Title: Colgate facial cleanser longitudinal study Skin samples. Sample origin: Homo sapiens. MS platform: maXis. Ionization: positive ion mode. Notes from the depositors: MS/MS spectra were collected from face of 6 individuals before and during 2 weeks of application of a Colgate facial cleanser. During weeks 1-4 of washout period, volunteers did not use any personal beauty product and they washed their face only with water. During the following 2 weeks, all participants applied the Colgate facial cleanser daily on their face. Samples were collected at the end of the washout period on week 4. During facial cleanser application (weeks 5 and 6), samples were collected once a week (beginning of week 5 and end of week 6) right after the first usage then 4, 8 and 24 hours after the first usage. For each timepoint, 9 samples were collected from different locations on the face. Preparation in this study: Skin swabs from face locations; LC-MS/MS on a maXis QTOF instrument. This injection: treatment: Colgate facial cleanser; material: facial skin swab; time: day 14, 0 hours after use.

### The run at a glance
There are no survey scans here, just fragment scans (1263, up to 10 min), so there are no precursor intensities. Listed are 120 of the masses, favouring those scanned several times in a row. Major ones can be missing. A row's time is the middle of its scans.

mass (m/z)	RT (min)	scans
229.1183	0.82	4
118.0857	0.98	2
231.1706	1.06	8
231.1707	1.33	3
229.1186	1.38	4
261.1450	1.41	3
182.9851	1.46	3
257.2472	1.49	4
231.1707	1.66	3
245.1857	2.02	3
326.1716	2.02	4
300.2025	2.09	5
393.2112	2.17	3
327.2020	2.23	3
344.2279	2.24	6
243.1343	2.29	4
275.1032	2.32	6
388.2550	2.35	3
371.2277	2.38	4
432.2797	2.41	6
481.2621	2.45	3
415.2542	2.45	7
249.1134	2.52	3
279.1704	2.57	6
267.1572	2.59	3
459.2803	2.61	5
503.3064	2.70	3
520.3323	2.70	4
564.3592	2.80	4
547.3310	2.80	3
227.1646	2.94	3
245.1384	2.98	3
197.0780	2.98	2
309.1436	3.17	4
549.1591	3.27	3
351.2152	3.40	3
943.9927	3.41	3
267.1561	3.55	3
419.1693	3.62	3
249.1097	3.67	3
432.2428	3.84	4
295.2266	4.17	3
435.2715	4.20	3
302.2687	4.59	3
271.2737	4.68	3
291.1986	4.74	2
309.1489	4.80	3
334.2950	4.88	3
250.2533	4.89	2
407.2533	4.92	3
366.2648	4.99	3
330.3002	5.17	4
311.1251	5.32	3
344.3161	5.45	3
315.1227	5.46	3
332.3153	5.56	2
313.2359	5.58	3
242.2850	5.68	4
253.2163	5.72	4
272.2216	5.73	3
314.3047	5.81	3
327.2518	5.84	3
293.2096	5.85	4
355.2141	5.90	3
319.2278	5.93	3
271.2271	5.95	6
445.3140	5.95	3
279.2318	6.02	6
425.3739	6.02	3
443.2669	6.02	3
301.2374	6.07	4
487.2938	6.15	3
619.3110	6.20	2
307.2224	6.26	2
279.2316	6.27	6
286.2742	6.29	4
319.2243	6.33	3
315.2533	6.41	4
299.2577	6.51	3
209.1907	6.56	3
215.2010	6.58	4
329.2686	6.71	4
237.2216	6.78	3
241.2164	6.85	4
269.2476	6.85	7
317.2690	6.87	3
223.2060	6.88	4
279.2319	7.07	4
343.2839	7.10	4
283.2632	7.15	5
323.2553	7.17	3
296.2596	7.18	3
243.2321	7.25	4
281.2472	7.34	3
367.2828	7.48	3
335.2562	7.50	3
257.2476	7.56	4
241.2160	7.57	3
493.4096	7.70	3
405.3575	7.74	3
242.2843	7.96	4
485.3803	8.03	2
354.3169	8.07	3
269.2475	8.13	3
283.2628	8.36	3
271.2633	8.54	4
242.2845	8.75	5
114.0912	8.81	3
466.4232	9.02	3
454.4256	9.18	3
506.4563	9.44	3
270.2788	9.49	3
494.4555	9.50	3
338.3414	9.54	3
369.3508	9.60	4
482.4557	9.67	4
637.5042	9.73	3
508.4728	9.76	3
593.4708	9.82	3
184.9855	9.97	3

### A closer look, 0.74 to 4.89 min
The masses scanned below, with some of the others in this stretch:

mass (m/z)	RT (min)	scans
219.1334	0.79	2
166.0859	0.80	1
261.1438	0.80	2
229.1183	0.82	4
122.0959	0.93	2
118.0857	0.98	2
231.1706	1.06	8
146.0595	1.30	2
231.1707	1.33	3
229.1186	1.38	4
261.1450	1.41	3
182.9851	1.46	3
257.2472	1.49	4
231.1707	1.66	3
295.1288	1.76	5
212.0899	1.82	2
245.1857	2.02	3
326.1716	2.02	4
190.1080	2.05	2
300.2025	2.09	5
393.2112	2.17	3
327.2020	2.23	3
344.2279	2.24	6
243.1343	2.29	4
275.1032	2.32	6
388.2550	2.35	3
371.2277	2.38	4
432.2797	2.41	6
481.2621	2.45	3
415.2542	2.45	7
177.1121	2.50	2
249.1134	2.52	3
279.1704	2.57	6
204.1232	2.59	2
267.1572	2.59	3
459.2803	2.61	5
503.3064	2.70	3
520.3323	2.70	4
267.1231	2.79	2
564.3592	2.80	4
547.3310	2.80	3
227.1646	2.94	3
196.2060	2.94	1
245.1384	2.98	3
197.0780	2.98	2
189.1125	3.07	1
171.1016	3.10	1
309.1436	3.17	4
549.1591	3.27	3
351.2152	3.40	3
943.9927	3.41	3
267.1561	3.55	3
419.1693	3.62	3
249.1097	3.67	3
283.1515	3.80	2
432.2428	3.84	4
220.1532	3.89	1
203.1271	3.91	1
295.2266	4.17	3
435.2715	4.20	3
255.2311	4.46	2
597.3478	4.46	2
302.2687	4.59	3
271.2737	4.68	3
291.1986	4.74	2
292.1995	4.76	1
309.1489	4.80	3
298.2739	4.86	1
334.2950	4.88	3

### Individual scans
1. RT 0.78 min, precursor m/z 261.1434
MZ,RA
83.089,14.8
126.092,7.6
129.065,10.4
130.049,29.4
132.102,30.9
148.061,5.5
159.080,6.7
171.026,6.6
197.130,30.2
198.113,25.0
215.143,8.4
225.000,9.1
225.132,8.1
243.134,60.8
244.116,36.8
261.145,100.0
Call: C11H21N2O5+; most likely C11H20N2O5 as [M+H]+. No structure assigned. Likely class: Carboxylic acids and derivatives.
Peak assignments:
  126.092 = C7H12NO+
  129.065 = C5H9N2O2+
  130.049 = C5H8NO3+
  132.102 = C6H14NO2+
  148.061 = C5H10NO4+
  198.113 = C10H16NO3+
  243.134 = C11H19N2O4+
  244.116 = C11H18NO5+
  261.145 = C11H21N2O5+ precursor
Chance of each structure for C11H20N2O5 [M+H]+:
  2-[[(4S)-4-amino-4-carboxybutanoyl]amino]hexanoic acid, CCCCC(NC(=O)CCC(N)C(=O)O)C(=O)O 17%
  gamma-Glutamylleucine, CC(C)CC(NC(=O)CCC(N)C(=O)O)C(=O)O 11%
  gamma-Glu-Ile, CCC(C)C(NC(=O)CCC(N)C(=O)O)C(=O)O 8%
  none of these 64%

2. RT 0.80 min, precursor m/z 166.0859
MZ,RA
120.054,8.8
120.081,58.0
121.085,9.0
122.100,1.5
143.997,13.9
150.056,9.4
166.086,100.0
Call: C9H12NO2+; most likely C9H11NO2 as [M+H]+. No structure assigned.
Peak assignments:
  120.081 = C8H10N+
  166.086 = C9H12NO2+ precursor
Chance of each structure for C9H11NO2 [M+H]+:
  Phenylalanine, NC(Cc1ccccc1)C(=O)O 20%
  none of these 80%

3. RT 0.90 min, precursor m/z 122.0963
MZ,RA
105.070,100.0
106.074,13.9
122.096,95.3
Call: Composition C8H12N+; not identified further.
Peak assignments:
  105.070 = C8H9+
  122.096 = C8H12N+ precursor

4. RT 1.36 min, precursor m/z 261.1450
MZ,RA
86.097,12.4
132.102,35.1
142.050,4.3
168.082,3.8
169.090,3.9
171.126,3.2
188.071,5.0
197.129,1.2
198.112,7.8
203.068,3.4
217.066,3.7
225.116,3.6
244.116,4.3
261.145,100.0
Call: Tentative: gamma-Glutamylleucine (C11H20N2O5, [M+H]+), CC(C)CC(N=C(O)CCC(N)C(=O)O)C(=O)O, or a close isomer. (Carboxylic acids and derivatives).
Peak assignments:
  86.097 = C5H12N+
  132.102 = C6H14NO2+
  142.050 = C6H8NO3+
  198.112 = C10H16NO3+
  244.116 = C11H18NO5+
  261.145 = C11H21N2O5+ precursor

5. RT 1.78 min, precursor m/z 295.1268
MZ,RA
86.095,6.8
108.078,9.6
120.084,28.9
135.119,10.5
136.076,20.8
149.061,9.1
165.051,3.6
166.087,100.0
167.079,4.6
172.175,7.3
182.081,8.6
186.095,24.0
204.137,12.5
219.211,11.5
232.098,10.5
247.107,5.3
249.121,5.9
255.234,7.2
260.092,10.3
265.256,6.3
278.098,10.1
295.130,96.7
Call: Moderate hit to Glutamylphenylalanine, NC(CCC(=O)NC(Cc1ccccc1)C(=O)O)C(=O)O; C14H18N2O5 as [M+H]+. The formula is firmer than the structure. Compound class: Organic acids and derivatives > Carboxylic acids and derivatives.
Peak assignments:
  149.061 = C9H9O2+
  166.087 = C9H12NO2+
  232.098 = C13H14NO3+
  295.130 = C14H19N2O5+ precursor

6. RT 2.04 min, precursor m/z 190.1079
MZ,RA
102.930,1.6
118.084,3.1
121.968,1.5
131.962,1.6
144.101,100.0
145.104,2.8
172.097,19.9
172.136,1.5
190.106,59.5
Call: Composition C8H16NO4+; not identified further. Likely class: Carboxylic acids and derivatives.
Peak assignments:
  144.101 = C7H14NO2+
  172.097 = C8H14NO3+
  190.106 = C8H16NO4+ precursor

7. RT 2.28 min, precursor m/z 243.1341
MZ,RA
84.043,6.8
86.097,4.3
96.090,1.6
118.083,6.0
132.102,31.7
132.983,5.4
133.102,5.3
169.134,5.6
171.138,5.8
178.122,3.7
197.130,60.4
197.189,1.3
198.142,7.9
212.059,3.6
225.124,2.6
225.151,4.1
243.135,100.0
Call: Composition C11H19N2O4+; not identified further. Likely class: Carboxylic acids and derivatives.
Peak assignments:
  86.097 = C5H12N+
  132.102 = C6H14NO2+
  133.102 = C10H13+
  169.134 = C9H17N2O+
  171.138 = C10H19O2+
  197.130 = C10H17N2O2+
  225.124 = C11H17N2O3+
  243.135 = C11H19N2O4+ precursor

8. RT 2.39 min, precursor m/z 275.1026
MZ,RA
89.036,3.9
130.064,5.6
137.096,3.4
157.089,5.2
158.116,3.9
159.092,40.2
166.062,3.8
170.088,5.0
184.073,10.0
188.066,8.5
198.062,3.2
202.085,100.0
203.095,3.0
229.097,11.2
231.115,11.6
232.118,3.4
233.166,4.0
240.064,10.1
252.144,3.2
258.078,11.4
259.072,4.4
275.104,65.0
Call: C14H15N2O4+; most likely C14H14N2O4 as [M+H]+. No structure assigned. Likely class: Harmala alkaloids.
Peak assignments:
  130.064 = C9H8N+
  159.092 = C10H11N2+
  202.085 = C12H12NO2+
  229.097 = C13H13N2O2+
  240.064 = C14H10NO3+
  259.072 = C13H11N2O4+
  275.104 = C14H15N2O4+ precursor
Chance of each structure for C14H14N2O4 [M+H]+:
  CC1(C(=O)O)NC(C(=O)O)Cc2c1[nH]c1ccccc21 23%
  O=C(O)CC1NC(C(=O)O)Cc2c1[nH]c1ccccc21 (in silico) 10%
  none of these 67%

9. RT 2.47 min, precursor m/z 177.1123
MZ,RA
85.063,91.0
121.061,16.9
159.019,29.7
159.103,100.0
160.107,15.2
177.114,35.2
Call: C8H17O4+; most likely C8H16O4 as [M+H]+. No structure assigned.

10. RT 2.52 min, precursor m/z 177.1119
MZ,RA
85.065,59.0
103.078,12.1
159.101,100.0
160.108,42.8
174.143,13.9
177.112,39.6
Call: Composition C8H17O4+; not identified further. Likely class: Glycerolipids. May be an in-source fragment.
Peak assignments:
  85.065 = C5H9O+
  159.101 = C8H15O3+
  177.112 = C8H17O4+ precursor

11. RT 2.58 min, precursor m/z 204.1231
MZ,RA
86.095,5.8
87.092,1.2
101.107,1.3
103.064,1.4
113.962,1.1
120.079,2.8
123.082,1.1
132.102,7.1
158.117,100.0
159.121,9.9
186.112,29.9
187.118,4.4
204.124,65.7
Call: Composition C9H18NO4+; not identified further. Likely class: Carboxylic acids and derivatives.
Peak assignments:
  86.095 = C5H12N+
  132.102 = C6H14NO2+
  158.117 = C8H16NO2+
  186.112 = C9H16NO3+
  204.124 = C9H18NO4+ precursor

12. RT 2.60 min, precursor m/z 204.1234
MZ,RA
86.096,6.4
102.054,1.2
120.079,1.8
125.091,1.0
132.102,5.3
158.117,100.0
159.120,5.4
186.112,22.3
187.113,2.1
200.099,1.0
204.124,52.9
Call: Composition C9H18NO4+; not identified further. Likely class: Carboxylic acids and derivatives.
Peak assignments:
  86.096 = C5H12N+
  132.102 = C6H14NO2+
  158.117 = C8H16NO2+
  186.112 = C9H16NO3+
  204.124 = C9H18NO4+ precursor

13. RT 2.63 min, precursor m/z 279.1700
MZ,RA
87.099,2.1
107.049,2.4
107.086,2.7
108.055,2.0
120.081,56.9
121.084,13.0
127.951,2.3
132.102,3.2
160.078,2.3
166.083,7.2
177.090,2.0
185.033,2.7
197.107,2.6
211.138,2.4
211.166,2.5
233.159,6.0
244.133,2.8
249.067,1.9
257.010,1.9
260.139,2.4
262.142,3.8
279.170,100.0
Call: C15H23N2O3+; most likely C15H22N2O3 as [M+H]+. No structure assigned. Likely class: Carboxylic acids and derivatives.
Peak assignments:
  107.049 = C7H7O+
  107.086 = C8H11+
  120.081 = C8H10N+
  132.102 = C6H14NO2+
  197.107 = C13H13N2+
  244.133 = C15H18NO2+
  262.142 = C15H20NO3+
  279.170 = C15H23N2O3+ precursor

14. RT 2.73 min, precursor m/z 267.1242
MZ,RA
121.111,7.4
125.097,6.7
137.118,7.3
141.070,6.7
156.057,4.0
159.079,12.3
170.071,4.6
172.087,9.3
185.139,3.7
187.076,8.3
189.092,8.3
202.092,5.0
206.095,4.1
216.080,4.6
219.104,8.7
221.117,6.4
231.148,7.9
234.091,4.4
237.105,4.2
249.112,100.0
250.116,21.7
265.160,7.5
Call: C14H19O5+; most likely C14H18O5 as [M+H]+. No structure assigned.
Peak assignments:
  125.097 = C8H13O+
  141.070 = C11H9+
  187.076 = C12H11O2+
  189.092 = C12H13O2+
  221.117 = C13H17O3+
  249.112 = C14H17O4+

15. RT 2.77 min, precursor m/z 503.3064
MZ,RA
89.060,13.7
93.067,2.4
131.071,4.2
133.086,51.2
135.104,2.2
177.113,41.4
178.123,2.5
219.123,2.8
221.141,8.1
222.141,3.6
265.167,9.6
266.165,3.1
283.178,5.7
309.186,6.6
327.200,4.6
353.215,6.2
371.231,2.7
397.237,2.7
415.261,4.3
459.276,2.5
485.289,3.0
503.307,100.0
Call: undecaethylene glycol, OCCOCCOCCOCCOCCOCCOCCOCCOCCOCCOCCO; C22H46O12, [M+H]+. No standard was run. Likely class: Organooxygen compounds.
Peak assignments:
  89.060 = C4H9O2+ from *CCOCCO
  131.071 = C6H11O3+
  133.086 = C6H13O3+ from *CCOCCOCCO
  177.113 = C8H17O4+ from *CCOCCOCCOCCO
  219.123 = C10H19O5+
  327.200 = C14H31O8+ from *OCCOCCOCCOCCOCCOCCOCCO
  353.215 = C16H33O8+ from *CCOCCOCCOCCOCCOCCOCCOCCO
  459.276 = C20H43O11+
  503.307 = C22H47O12+ precursor
Chance of each structure for C22H46O12 [M+H]+:
  undecaethylene glycol, OCCOCCOCCOCCOCCOCCOCCOCCOCCOCCOCCO 90%
  none of these 10%

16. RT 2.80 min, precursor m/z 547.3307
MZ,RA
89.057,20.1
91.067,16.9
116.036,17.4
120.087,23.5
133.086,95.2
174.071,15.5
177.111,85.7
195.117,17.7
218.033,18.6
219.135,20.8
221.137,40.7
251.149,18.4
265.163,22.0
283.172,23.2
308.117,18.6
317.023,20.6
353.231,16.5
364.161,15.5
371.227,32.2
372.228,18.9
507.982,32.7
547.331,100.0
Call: [M+H]+ of C24H50O13, probably dodecaethylene glycol, OCCOCCOCCOCCOCCOCCOCCOCCOCCOCCOCCOCCO.

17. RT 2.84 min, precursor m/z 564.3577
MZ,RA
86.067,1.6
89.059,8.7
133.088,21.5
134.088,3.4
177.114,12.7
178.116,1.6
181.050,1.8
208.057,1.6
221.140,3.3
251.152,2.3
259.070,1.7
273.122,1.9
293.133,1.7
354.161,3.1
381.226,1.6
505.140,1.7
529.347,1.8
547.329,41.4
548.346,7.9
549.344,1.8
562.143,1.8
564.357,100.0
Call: Comes out with scan 16, and the two masses fit one molecule, C24H50O13, as [M+H]+ there and [M+NH4]+ here. The ion is then C24H54NO13+.
Peak assignments:
  89.059 = C4H9O2+
  181.050 = C9H9O4+
  547.329 = C24H51O13+
  564.357 = C24H54NO13+ precursor

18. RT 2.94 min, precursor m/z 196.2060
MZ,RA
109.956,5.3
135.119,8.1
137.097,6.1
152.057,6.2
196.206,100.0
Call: Best ion formula, uncertain: C13H26N+.

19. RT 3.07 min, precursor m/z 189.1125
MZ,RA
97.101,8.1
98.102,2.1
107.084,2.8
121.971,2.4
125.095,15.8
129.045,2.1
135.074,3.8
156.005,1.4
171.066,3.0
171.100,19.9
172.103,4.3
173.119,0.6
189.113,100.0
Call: Tentatively Azelaic acid, O=C(O)CCCCCCCC(=O)O (C9H16O4, [M+H]+). Likely class: Fatty Acyls. This scan alone may not settle the call.
Peak assignments:
  97.101 = C7H13+
  125.095 = C8H13O+
  171.100 = C9H15O3+
  189.113 = C9H17O4+ precursor
Chance of each structure for C9H16O4 [M+H]+:
  Azelaic acid, O=C(O)CCCCCCCC(=O)O 64%
  none of these 36%

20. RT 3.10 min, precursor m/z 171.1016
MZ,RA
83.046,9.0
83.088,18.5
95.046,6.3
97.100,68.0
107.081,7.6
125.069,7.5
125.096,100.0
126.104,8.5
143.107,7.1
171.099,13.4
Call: Elutes with scan 19, and together they fit one molecule, C9H16O4, as [M+H]+ there and [M+H-H2O]+ here. That would make the ion C9H15O3+.
Peak assignments:
  97.100 = C7H13+
  125.096 = C8H13O+
  143.107 = C8H15O2+

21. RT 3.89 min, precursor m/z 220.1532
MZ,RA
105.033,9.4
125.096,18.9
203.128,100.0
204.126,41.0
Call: Composition C10H22NO4+; not identified further.
Peak assignments:
  105.033 = C7H5O+
  125.096 = C8H13O+
  203.128 = C10H19O4+

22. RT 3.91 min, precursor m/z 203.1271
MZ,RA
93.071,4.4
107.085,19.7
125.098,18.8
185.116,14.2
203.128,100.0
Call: C10H19O4+; most likely C10H18O4 as [M+H]+. No structure assigned.
Peak assignments:
  93.071 = C7H9+
  107.085 = C8H11+
  185.116 = C10H17O3+
  203.128 = C10H19O4+ precursor
Chance of each structure for C10H18O4 [M+H]+:
  9-hydroxy-3,7-epoxydecanoic acid, CCC(O)C1CCCC(CC(=O)O)O1 6%
  8-acetyloxyoctanoic acid, CC(=O)OCCCCCCCC(=O)O (in silico) 5%
  none of these 89%

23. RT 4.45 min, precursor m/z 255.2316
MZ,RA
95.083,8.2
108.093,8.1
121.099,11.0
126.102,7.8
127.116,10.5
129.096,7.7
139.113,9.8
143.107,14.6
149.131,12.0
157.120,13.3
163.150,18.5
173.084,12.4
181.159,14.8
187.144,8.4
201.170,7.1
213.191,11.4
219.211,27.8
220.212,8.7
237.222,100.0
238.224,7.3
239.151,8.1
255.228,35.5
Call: C16H31O2+; most likely C16H30O2 as [M+H]+. No structure assigned.
Peak assignments:
  139.113 = C9H15O+
  143.107 = C8H15O2+
  181.159 = C12H21O+
  219.211 = C16H27+
  237.222 = C16H29O+

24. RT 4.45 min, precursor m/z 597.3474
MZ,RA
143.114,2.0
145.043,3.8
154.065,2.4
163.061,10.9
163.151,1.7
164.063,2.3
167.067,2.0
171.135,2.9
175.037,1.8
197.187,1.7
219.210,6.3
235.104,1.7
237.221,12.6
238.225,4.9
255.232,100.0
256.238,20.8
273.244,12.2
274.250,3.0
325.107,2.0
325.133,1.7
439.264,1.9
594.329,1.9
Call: Composition C28H53O13+; not identified further.
Peak assignments:
  163.061 = C6H11O5+
  219.210 = C16H27+
  237.221 = C16H29O+
  255.232 = C16H31O2+
  273.244 = C16H33O3+

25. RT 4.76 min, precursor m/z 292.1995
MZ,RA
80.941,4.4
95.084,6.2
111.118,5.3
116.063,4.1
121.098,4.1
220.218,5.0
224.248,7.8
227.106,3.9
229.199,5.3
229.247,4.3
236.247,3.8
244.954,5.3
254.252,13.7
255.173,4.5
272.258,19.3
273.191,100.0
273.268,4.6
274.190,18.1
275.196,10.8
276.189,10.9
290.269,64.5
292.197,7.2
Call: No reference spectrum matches. No confident formula. Mass differences fit H2O to 274.190. Fragments with one fitting formula: 111.118 C8H15+.

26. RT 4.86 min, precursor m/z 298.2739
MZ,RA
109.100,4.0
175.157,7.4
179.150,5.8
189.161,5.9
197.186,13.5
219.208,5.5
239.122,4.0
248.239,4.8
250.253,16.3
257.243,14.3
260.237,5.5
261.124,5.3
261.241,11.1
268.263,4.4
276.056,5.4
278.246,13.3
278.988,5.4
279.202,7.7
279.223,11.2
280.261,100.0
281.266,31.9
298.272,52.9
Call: C18H36NO2+; most likely C18H35NO2 as [M+H]+. No structure assigned.
Peak assignments:
  109.100 = C8H13+
  248.239 = C17H30N+
  250.253 = C17H32N+
  268.263 = C17H34NO+
  280.261 = C18H34NO+
  298.272 = C18H36NO2+ precursor

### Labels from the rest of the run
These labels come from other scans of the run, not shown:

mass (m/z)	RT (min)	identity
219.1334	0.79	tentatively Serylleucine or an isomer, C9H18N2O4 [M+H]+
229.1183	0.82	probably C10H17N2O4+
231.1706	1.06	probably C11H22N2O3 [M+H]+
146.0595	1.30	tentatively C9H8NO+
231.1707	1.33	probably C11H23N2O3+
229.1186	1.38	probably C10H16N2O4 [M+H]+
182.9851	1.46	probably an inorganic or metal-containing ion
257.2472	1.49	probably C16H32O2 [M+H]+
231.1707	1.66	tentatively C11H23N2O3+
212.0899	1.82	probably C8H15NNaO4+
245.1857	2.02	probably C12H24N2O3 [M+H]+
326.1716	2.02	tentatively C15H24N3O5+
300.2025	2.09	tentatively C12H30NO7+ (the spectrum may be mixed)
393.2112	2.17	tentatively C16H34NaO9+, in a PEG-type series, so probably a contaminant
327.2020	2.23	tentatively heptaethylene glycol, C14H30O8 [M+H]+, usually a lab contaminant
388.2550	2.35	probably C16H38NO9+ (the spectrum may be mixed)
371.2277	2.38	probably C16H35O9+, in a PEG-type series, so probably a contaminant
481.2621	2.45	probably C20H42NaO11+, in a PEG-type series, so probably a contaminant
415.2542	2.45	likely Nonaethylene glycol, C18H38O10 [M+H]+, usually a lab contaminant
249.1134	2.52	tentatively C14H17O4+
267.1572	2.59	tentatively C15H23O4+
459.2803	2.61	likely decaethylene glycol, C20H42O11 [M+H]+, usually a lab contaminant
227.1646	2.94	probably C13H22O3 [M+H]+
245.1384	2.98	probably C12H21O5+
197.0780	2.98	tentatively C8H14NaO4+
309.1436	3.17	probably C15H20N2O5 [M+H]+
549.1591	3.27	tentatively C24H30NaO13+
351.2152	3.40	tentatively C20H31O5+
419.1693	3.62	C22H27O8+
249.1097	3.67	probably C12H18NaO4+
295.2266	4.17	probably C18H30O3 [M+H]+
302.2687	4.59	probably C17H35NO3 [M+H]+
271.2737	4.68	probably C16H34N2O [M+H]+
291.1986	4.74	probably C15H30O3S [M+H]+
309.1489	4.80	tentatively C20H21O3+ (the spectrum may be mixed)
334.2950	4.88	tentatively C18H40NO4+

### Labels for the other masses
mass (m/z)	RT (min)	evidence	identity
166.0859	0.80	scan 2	probably C9H11NO2 [M+H]+
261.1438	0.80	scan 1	probably C11H20N2O5 [M+H]+
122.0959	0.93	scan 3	C8H12N+
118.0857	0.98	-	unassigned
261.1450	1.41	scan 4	tentatively gamma-Glutamylleucine or an isomer, C11H20N2O5 [M+H]+
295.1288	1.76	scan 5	tentatively Glutamylphenylalanine or an isomer, C14H18N2O5 [M+H]+
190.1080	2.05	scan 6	C8H16NO4+
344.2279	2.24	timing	probably [M+NH4]+ of the molecule that gives 327.2020 (tentatively heptaethylene glycol), usually a lab contaminant
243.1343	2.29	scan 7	C11H19N2O4+
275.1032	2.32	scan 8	probably C14H14N2O4 [M+H]+
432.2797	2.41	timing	probably [M+NH4]+ of the molecule that gives 415.2542 (likely Nonaethylene glycol), usually a lab contaminant
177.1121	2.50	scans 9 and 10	probably C8H16O4 [M+H]+
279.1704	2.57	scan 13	probably C15H22N2O3 [M+H]+
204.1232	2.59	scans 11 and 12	C9H18NO4+
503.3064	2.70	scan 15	undecaethylene glycol, C22H46O12 [M+H]+, usually a lab contaminant
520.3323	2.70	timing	probably [M+NH4]+ of the molecule that gives 503.3064 (undecaethylene glycol), usually a lab contaminant
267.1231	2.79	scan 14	probably C14H18O5 [M+H]+
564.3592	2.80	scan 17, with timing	probably [M+NH4]+ of the molecule that gives 547.3310 (likely dodecaethylene glycol), usually a lab contaminant
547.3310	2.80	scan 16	likely dodecaethylene glycol, C24H50O13 [M+H]+, usually a lab contaminant
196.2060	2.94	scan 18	tentatively C13H26N+
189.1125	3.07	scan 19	tentatively Azelaic acid, C9H16O4 [M+H]+
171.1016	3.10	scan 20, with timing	probably [M+H-H2O]+ of the molecule that gives 189.1125 (tentatively Azelaic acid)
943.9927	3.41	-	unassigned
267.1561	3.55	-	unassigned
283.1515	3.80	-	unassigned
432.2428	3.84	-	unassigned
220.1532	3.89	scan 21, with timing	probably [M+NH4]+ of the molecule that gives 203.1271 (C10H18O4)
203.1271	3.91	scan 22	probably C10H18O4 [M+H]+
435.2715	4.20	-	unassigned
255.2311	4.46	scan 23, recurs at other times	probably C16H30O2 [M+H]+ (perhaps background, or a peak's tail)
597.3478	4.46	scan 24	C28H53O13+
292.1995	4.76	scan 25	unassigned
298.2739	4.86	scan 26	probably C18H35NO2 [M+H]+

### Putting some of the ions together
- At 2.23 min, 2 masses probably come from one molecule, tentatively heptaethylene glycol (C14H30O8), usually a lab contaminant: 327.2020 [M+H]+ and 344.2279 [M+NH4]+.
- At 2.45 min, 2 masses probably come from one molecule, likely Nonaethylene glycol (C18H38O10), usually a lab contaminant: 415.2542 [M+H]+ and 432.2797 [M+NH4]+.
- At 2.70 min, 2 masses probably come from one molecule, undecaethylene glycol (C22H46O12), usually a lab contaminant: 503.3064 [M+H]+ and 520.3323 [M+NH4]+.
- At 2.80 min, 2 masses probably come from one molecule, likely dodecaethylene glycol (C24H50O13), usually a lab contaminant: 547.3310 [M+H]+ and 564.3592 [M+NH4]+.
- At 3.07 min, 2 masses probably come from one molecule, tentatively Azelaic acid (C9H16O4): 189.1125 [M+H]+ and 171.1016 [M+H-H2O]+.
- At 3.91 min, 2 masses probably come from one molecule, C10H18O4: 203.1271 [M+H]+ and 220.1532 [M+NH4]+.